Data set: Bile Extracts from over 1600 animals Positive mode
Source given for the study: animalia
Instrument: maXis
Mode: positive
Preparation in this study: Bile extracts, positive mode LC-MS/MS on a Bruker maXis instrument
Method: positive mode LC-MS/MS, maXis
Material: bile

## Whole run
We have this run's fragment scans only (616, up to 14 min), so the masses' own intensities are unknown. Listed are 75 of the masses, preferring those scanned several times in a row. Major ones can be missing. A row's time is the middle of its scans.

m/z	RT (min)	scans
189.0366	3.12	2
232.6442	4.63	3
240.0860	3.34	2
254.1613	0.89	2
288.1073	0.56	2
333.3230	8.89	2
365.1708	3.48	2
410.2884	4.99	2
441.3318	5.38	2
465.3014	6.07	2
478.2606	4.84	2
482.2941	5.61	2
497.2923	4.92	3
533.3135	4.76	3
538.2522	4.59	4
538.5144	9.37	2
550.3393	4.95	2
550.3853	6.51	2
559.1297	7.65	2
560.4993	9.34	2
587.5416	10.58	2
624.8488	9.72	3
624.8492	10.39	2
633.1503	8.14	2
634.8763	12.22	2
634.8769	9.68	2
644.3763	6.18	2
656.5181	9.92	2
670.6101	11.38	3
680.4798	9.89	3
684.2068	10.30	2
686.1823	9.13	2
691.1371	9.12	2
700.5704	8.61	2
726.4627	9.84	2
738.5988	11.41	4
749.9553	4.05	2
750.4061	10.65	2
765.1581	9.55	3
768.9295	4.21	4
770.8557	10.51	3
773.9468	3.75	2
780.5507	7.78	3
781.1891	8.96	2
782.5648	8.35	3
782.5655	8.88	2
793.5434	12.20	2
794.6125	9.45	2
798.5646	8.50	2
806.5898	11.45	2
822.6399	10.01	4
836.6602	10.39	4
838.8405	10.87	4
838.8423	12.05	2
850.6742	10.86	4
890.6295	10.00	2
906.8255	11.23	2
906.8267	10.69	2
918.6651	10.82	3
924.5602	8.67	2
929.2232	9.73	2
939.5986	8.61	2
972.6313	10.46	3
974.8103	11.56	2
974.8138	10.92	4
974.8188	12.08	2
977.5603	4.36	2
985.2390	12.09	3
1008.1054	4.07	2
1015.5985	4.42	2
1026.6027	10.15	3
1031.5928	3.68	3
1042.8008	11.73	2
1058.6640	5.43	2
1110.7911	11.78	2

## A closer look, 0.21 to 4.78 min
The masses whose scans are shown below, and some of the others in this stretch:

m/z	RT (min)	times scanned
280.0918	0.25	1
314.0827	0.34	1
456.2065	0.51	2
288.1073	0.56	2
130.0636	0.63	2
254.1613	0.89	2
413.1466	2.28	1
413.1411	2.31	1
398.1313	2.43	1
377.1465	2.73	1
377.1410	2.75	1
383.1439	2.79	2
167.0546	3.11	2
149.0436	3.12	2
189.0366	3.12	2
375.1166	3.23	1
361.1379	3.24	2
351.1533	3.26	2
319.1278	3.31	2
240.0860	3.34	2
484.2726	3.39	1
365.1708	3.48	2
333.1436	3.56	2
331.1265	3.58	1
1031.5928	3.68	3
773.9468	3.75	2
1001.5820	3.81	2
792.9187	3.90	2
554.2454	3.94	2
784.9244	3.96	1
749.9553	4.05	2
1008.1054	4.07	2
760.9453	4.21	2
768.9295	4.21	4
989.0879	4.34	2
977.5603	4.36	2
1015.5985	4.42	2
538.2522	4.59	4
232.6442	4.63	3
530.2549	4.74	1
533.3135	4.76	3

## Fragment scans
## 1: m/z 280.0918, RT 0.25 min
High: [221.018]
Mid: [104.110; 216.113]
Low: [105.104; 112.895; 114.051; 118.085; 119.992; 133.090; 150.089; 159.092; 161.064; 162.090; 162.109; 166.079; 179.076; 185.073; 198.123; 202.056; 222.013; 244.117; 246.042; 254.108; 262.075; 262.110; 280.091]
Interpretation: [M+Na]+ of C8H20NO6P; best candidate, uncertain: Glycero-3-phosphocholine, C[N+](C)(C)CCOP(=O)([O-])OCC(O)CO. (p = 0.58). Likely class: Glycerophospholipids.
Structure candidates for C8H20NO6P [M+Na]+, most likely first:
- Glycero-3-phosphocholine, C[N+](C)(C)CCOP(=O)([O-])OCC(O)CO: 0.58
- beta-glycerylphosphocholine, C[N+](C)(C)CCOP(=O)([O-])OC(CO)CO: 0.14
- none of these: 0.28
Fragment ions:
- m/z 118.085 C5H12NO2+ (C3H8NaO4P lost)
- m/z 221.018 C5H11NaO6P+ (C3H9N lost)
- m/z 222.013 C4H10NNaO6P+ (C4H10 lost)
- m/z 280.091 C8H20NNaO6P+ precursor

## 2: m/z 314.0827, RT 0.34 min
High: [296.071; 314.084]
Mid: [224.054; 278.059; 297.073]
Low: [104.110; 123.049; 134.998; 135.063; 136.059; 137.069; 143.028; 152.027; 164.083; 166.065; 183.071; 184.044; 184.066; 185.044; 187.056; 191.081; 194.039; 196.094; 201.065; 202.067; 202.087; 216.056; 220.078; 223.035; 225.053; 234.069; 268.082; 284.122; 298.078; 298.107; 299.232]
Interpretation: [M+Na]+ of C11H17NO8; a weak lead is N-Fructosyl pyroglutamate, O=C(O)C1CCC(=O)N1CC1(O)OC(CO)C(O)C1O or something close to it. This scan alone may not settle the call. (p = 0.51).
Structure candidates for C11H17NO8 [M+Na]+, most likely first:
- N-Fructosyl pyroglutamate, O=C(O)C1CCC(=O)N1CC1(O)OC(CO)C(O)C1O: 0.16
- O=C(O)C1CCC(=O)N1CC1(O)OCC(O)C(O)C1O: 0.08
- none of these: 0.76
Fragment ions:
- m/z 136.059 C4H10NO4+ (C7H7NaO4 lost)
- m/z 185.044 C8H9O5+ (C3H8NNaO3 lost)
- m/z 187.056 C6H12NaO5+ (C5H5NO3 lost)
- m/z 202.067 C6H13NNaO5+ (C5H4O3 lost)
- m/z 224.054 C10H10NO5+
- m/z 296.071 C11H15NNaO7+ (H2O lost)
- m/z 314.084 C11H17NNaO8+ precursor

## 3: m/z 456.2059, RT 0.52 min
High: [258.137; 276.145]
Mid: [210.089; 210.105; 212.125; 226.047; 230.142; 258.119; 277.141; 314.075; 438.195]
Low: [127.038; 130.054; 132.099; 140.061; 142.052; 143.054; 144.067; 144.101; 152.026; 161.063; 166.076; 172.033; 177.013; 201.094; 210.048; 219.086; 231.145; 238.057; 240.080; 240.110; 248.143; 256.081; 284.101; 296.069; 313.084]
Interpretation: Ion formula C18H34NO12+; adduct and structure open.

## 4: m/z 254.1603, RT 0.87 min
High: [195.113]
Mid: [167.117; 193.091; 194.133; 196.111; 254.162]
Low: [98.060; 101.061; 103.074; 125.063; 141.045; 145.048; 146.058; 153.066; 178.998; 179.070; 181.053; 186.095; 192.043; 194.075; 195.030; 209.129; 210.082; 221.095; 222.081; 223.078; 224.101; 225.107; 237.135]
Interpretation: [M+H]+ of C11H19N5O2; a weak lead is Verpacamide A, NC(N)=NCCCC1NC(=O)C2CCCN2C1=O or something close to it. This scan alone may not settle the call. (p = 0.57).
Fragment ions:
- m/z 98.060 C5H8NO+ (C6H12N4O lost)
- m/z 101.061 C5H9O2+ (C6H11N5 lost)
- m/z 103.074 C5H11O2+ (C6H9N5 lost)
- m/z 146.058 C9H8NO+
- m/z 153.066 C7H9N2O2+ (C4H11N3 lost)
- m/z 167.117 C9H15N2O+ (C2H5N3O lost)
- m/z 195.113 C10H15N2O2+ (CH5N3 lost)
- m/z 237.135 C11H17N4O2+ (NH3 lost)
- m/z 254.162 C11H20N5O2+ precursor

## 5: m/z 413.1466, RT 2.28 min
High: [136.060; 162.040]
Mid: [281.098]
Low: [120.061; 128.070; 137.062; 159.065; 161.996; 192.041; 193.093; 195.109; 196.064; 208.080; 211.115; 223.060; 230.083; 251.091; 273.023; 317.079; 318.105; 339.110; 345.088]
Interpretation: Likely metal adduct ion. (p = 0.58)

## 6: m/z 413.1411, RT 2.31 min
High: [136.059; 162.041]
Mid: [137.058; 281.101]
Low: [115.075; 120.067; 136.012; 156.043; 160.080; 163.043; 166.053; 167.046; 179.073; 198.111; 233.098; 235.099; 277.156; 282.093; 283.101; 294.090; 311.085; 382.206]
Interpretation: [M+H]+ of C15H20N6O8, probably N6-Threonylcarbamoyladenosine, CC(O)C(NC(=O)Nc1ncnc2c1ncn2C1OC(CO)C(O)C1O)C(=O)O. (p = 0.73). Likely class: Purine nucleosides.
Structure candidates for C15H20N6O8 [M+H]+, most likely first:
- N6-Threonylcarbamoyladenosine, CC(O)C(NC(=O)Nc1ncnc2c1ncn2C1OC(CO)C(O)C1O)C(=O)O: 0.73
- none of these: 0.27
Fragment ions:
- m/z 137.058 C8H9O2+
- m/z 162.041 C6H4N5O+
- m/z 294.090 C9H16N3O8+ (C6H5N3 lost)

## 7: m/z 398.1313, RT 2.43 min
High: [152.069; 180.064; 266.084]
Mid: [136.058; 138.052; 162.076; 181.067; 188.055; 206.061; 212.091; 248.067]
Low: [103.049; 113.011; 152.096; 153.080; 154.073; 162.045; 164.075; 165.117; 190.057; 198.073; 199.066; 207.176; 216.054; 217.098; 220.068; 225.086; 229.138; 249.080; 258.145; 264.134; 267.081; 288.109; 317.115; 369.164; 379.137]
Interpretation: Tentative composition C15H20N5O8+. (p = 0.59).
Structure candidates for C15H19N5O8 [M+H]+, most likely first:
- CC(C(=O)O)C(Nc1ncnc2c1ncn2C1OC(CO)C(O)C1O)C(=O)O: 0.15
- COC(=O)CC(Nc1ncnc2c1ncn2C1OC(CO)C(O)C1O)C(=O)O (in silico): 0.06
- COC(=O)C(CC(=O)O)Nc1ncnc2c1ncn2C1OC(CO)C(O)C1O (in silico): 0.03
- none of these: 0.76
Fragment ions:
- m/z 103.049 C3H7N2O2+
- m/z 152.069 C8H10NO2+
- m/z 180.064 C9H10NO3+
- m/z 217.098 C12H13N2O2+ (C3H7N3O6 lost)
- m/z 225.086 C10H13N2O4+ (C5H7N3O4 lost)
- m/z 249.080 C7H13N4O6+ (C8H7NO2 lost)
- m/z 264.134 C13H18N3O3+ (C2H2N2O5 lost)
- m/z 267.081 C8H15N2O8+ (C7H5N3 lost)

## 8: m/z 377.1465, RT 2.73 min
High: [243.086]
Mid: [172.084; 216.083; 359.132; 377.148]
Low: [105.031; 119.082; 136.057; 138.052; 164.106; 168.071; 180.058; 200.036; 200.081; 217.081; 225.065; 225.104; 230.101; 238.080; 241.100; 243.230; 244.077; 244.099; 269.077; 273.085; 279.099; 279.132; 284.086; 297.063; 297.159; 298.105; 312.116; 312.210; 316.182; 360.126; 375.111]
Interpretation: [M+H]+ of C17H20N4O6, probably Riboflavin, Cc1cc2nc3c(=O)[nH]c(=O)nc-3n(CC(O)C(O)C(O)CO)c2cc1C. (p = 0.78). Likely class: Pteridines and derivatives.
Structure candidates for C17H20N4O6 [M+H]+, most likely first:
- Riboflavin, Cc1cc2nc3c(=O)[nH]c(=O)nc-3n(CC(O)C(O)C(O)CO)c2cc1C: 0.78
- Cc1cc2nc3[nH]c(=O)n(CC(O)C(O)C(O)CO)c(=O)c3nc2cc1C: 0.06
- Cc1cc2nc(-c3nnco3)c(=O)n(CC(O)C(O)C(O)CO)c2cc1C: 0.05
- none of these: 0.11
Fragment ions:
- m/z 119.082 C4H11N2O2+
- m/z 164.106 C10H14NO+
- m/z 172.084 C10H10N3+
- m/z 200.081 C11H10N3O+ (C6H11NO5 lost)
- m/z 217.081 C8H13N2O5+ (C9H8N2O lost)
- m/z 225.065 C13H9N2O2+ (C4H12N2O4 lost)
- m/z 230.101 C10H16NO5+ (C7H5N3O lost)
- m/z 238.080 C10H12N3O4+ (C7H9NO2 lost)
- m/z 273.085 C14H13N2O4+ (C3H8N2O2 lost)
- m/z 279.132 C14H19N2O4+ (C3H2N2O2 lost)
- m/z 284.086 C11H14N3O6+ (C6H7N lost)
- m/z 312.116 C13H18N3O6+ (C4H3N lost)
- m/z 359.132 C17H19N4O5+ (H2O lost)

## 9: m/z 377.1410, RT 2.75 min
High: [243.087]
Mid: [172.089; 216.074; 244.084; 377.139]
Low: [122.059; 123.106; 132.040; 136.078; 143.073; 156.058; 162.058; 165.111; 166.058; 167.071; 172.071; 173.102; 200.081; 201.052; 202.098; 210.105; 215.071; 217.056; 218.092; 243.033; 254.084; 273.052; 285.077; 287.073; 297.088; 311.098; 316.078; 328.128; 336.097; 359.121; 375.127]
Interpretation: [M+H]+ of C17H20N4O6; best candidate, uncertain: Riboflavin, Cc1cc2nc3c(=O)[nH]c(=O)nc-3n(CC(O)C(O)C(O)CO)c2cc1C. (p = 0.58). Likely class: Pteridines and derivatives.
Structure candidates for C17H20N4O6 [M+H]+, most likely first:
- Riboflavin, Cc1cc2nc3c(=O)[nH]c(=O)nc-3n(CC(O)C(O)C(O)CO)c2cc1C: 0.58
- none of these: 0.42
Fragment ions:
- m/z 122.059 C7H8NO+
- m/z 132.040 C3H6N3O3+
- m/z 166.058 C7H8N3O2+
- m/z 172.071 C6H10N3O3+
- m/z 173.102 C6H13N4O2+
- m/z 200.081 C11H10N3O+ (C6H11NO5 lost)
- m/z 215.071 C13H11O3+ (C4H10N4O3 lost)
- m/z 216.074 C11H10N3O2+ (C6H11NO4 lost)
- m/z 217.056 C6H9N4O5+ (C11H12O lost)
- m/z 243.033 C7H7N4O6+ (C10H14 lost)
- m/z 244.084 C16H10N3+
- m/z 287.073 C13H11N4O4+ (C4H10O2 lost)
- m/z 316.078 C16H14NO6+ (CH7N3 lost)
- m/z 377.139 C17H21N4O6+ precursor

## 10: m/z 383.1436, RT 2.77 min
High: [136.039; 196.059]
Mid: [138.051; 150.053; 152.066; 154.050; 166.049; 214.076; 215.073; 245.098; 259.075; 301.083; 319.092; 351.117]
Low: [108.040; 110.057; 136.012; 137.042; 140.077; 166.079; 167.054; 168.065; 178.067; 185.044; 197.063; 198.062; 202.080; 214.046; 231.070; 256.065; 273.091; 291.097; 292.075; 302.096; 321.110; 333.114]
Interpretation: Tentative composition C17H23N2O8+. Another ion of the same compound would help confirm this. (p = 0.54).
Fragment ions:
- m/z 136.039 C7H6NO2+
- m/z 150.053 C8H8NO2+
- m/z 154.050 C7H8NO3+
- m/z 166.049 C8H8NO3+
- m/z 168.065 C8H10NO3+
- m/z 185.044 C8H9O5+ (C9H14N2O3 lost)
- m/z 196.059 C9H10NO4+ (C8H13NO4 lost)
- m/z 215.073 C6H15O8+ (C11H8N2 lost)
- m/z 291.097 C14H15N2O5+ (C3H8O3 lost)
- m/z 301.083 C15H13N2O5+
- m/z 319.092 C15H15N2O6+
- m/z 351.117 C16H19N2O7+ (CH4O lost)

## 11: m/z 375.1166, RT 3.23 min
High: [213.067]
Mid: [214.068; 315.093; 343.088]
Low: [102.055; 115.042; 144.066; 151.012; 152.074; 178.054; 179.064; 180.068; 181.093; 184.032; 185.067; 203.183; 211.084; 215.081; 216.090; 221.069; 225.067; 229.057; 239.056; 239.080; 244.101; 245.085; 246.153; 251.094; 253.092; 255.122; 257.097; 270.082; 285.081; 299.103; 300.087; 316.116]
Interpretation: Losses from the precursor: CH4O to 343.088, C2H4O2 to 315.093.

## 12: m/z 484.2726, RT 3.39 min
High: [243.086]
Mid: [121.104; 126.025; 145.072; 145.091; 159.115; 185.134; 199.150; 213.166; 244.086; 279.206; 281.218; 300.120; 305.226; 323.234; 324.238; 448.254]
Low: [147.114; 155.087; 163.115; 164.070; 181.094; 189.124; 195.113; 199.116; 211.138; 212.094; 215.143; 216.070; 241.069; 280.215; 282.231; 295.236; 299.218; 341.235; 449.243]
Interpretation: Likely CC(CC(=O)NCCS(=O)(=O)O)C1CCC2C3C(O)CC4CC(O)CCC4(C)C3CC(O)C12C or a close isomer (C25H43NO7S, [M+H-H2O]+). (p = 0.78). Likely class: Steroids and steroid derivatives.
Fragment ions:
- m/z 155.087 C9H15S+
- m/z 159.115 C12H15+
- m/z 163.115 C8H19OS+
- m/z 164.070 C9H10NO2+
- m/z 185.134 C11H21S+
- m/z 199.150 C12H23S+
- m/z 212.094 C7H18NO4S+
- m/z 213.166 C13H25S+
- m/z 215.143 C15H19O+
- m/z 216.070 C9H14NO3S+
- m/z 299.218 C17H31O4+ (C8H11NO2S lost)
- m/z 323.234 C23H31O+

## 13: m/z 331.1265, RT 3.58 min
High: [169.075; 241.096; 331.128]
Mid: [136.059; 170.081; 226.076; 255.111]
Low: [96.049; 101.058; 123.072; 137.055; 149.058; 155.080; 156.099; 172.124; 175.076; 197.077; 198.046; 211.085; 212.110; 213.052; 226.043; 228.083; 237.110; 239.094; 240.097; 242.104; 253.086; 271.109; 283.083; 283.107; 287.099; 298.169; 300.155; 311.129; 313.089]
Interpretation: Tentative composition C17H19N2O5+. This scan alone may not settle the call. (p = 0.63).
Fragment ions:
- m/z 101.058 C5H9O2+
- m/z 136.059 C4H10NO4+ (C13H9NO lost)
- m/z 137.055 C3H9N2O4+ (C14H10O lost)
- m/z 149.058 C9H9O2+ (C8H10N2O3 lost)
- m/z 155.080 C7H11N2O2+ (C10H8O3 lost)
- m/z 156.099 C8H14NO2+ (C9H5NO3 lost)
- m/z 169.075 C11H9N2+ (C6H10O5 lost)
- m/z 175.076 C11H11O2+ (C6H8N2O3 lost)
- m/z 211.085 C13H11N2O+ (C4H8O4 lost)
- m/z 213.052 C13H9O3+ (C4H10N2O2 lost)
- m/z 228.083 C10H14NO5+ (C7H5N lost)
- m/z 237.110 C13H17O4+ (C4H2N2O lost)
- m/z 241.096 C14H13N2O2+ (C3H6O3 lost)
- m/z 253.086 C16H13O3+ (CH6N2O2 lost)
- m/z 255.111 C15H15N2O2+ (C2H4O3 lost)
- m/z 283.107 C16H15N2O3+ (CH4O2 lost)
- m/z 287.099 C15H15N2O4+ (C2H4O lost)
- m/z 331.128 C17H19N2O5+ precursor

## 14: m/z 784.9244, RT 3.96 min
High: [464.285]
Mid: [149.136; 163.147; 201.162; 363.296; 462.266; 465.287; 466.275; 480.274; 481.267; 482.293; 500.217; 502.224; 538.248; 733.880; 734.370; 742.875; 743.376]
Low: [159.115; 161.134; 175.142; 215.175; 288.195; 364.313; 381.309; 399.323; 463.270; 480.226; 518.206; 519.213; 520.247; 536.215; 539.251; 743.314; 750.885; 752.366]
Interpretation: Losses from the precursor: C3H6 to 742.875. Small ions: 163.147 C12H19+.

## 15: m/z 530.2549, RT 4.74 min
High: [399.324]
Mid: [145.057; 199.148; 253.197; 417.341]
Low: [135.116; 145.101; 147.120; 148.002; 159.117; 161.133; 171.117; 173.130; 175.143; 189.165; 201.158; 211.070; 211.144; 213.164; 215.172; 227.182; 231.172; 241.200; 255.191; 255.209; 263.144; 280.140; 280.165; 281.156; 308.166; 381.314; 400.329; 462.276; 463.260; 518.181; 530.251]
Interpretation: Small ions: 145.101 C11H13+, 135.116 C10H15+.

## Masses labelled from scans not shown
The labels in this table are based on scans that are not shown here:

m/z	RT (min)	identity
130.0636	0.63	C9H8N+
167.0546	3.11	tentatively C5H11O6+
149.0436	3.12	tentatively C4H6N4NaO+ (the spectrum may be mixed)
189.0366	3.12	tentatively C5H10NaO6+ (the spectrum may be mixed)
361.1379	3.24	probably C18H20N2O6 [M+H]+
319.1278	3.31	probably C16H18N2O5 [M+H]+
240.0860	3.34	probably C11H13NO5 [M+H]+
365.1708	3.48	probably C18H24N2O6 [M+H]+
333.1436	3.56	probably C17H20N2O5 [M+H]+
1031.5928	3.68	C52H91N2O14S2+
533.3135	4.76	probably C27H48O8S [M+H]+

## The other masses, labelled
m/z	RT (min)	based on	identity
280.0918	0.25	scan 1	tentatively Glycero-3-phosphocholine, C8H20NO6P [M+Na]+
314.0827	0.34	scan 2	tentatively N-Fructosyl pyroglutamate or an isomer, C11H17NO8 [M+Na]+
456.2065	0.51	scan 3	probably C18H34NO12+
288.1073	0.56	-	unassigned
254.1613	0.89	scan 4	tentatively Verpacamide A or an isomer, C11H19N5O2 [M+H]+
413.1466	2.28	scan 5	probably a metal adduct ion
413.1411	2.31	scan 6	likely N6-Threonylcarbamoyladenosine, C15H20N6O8 [M+H]+
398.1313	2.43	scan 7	tentatively C15H20N5O8+
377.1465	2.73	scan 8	likely Riboflavin, C17H20N4O6 [M+H]+
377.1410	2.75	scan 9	tentatively Riboflavin, C17H20N4O6 [M+H]+
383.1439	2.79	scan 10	tentatively C17H23N2O8+
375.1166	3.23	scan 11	unassigned
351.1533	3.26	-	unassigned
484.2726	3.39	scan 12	likely CC(CC(=O)NCCS(=O)(=O)O)C1CCC2C3C(O)CC4CC(O)CCC4(C)C3CC(O)C12C or an isomer, C25H43NO7S [M+H-H2O]+
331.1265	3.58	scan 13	tentatively C17H19N2O5+
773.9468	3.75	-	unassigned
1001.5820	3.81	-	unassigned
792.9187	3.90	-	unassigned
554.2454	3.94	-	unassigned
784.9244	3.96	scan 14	unassigned
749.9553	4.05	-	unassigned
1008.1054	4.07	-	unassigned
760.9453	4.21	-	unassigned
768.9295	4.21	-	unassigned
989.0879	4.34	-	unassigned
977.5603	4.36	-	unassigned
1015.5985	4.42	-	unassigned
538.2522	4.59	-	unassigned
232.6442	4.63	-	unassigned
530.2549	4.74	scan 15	unassigned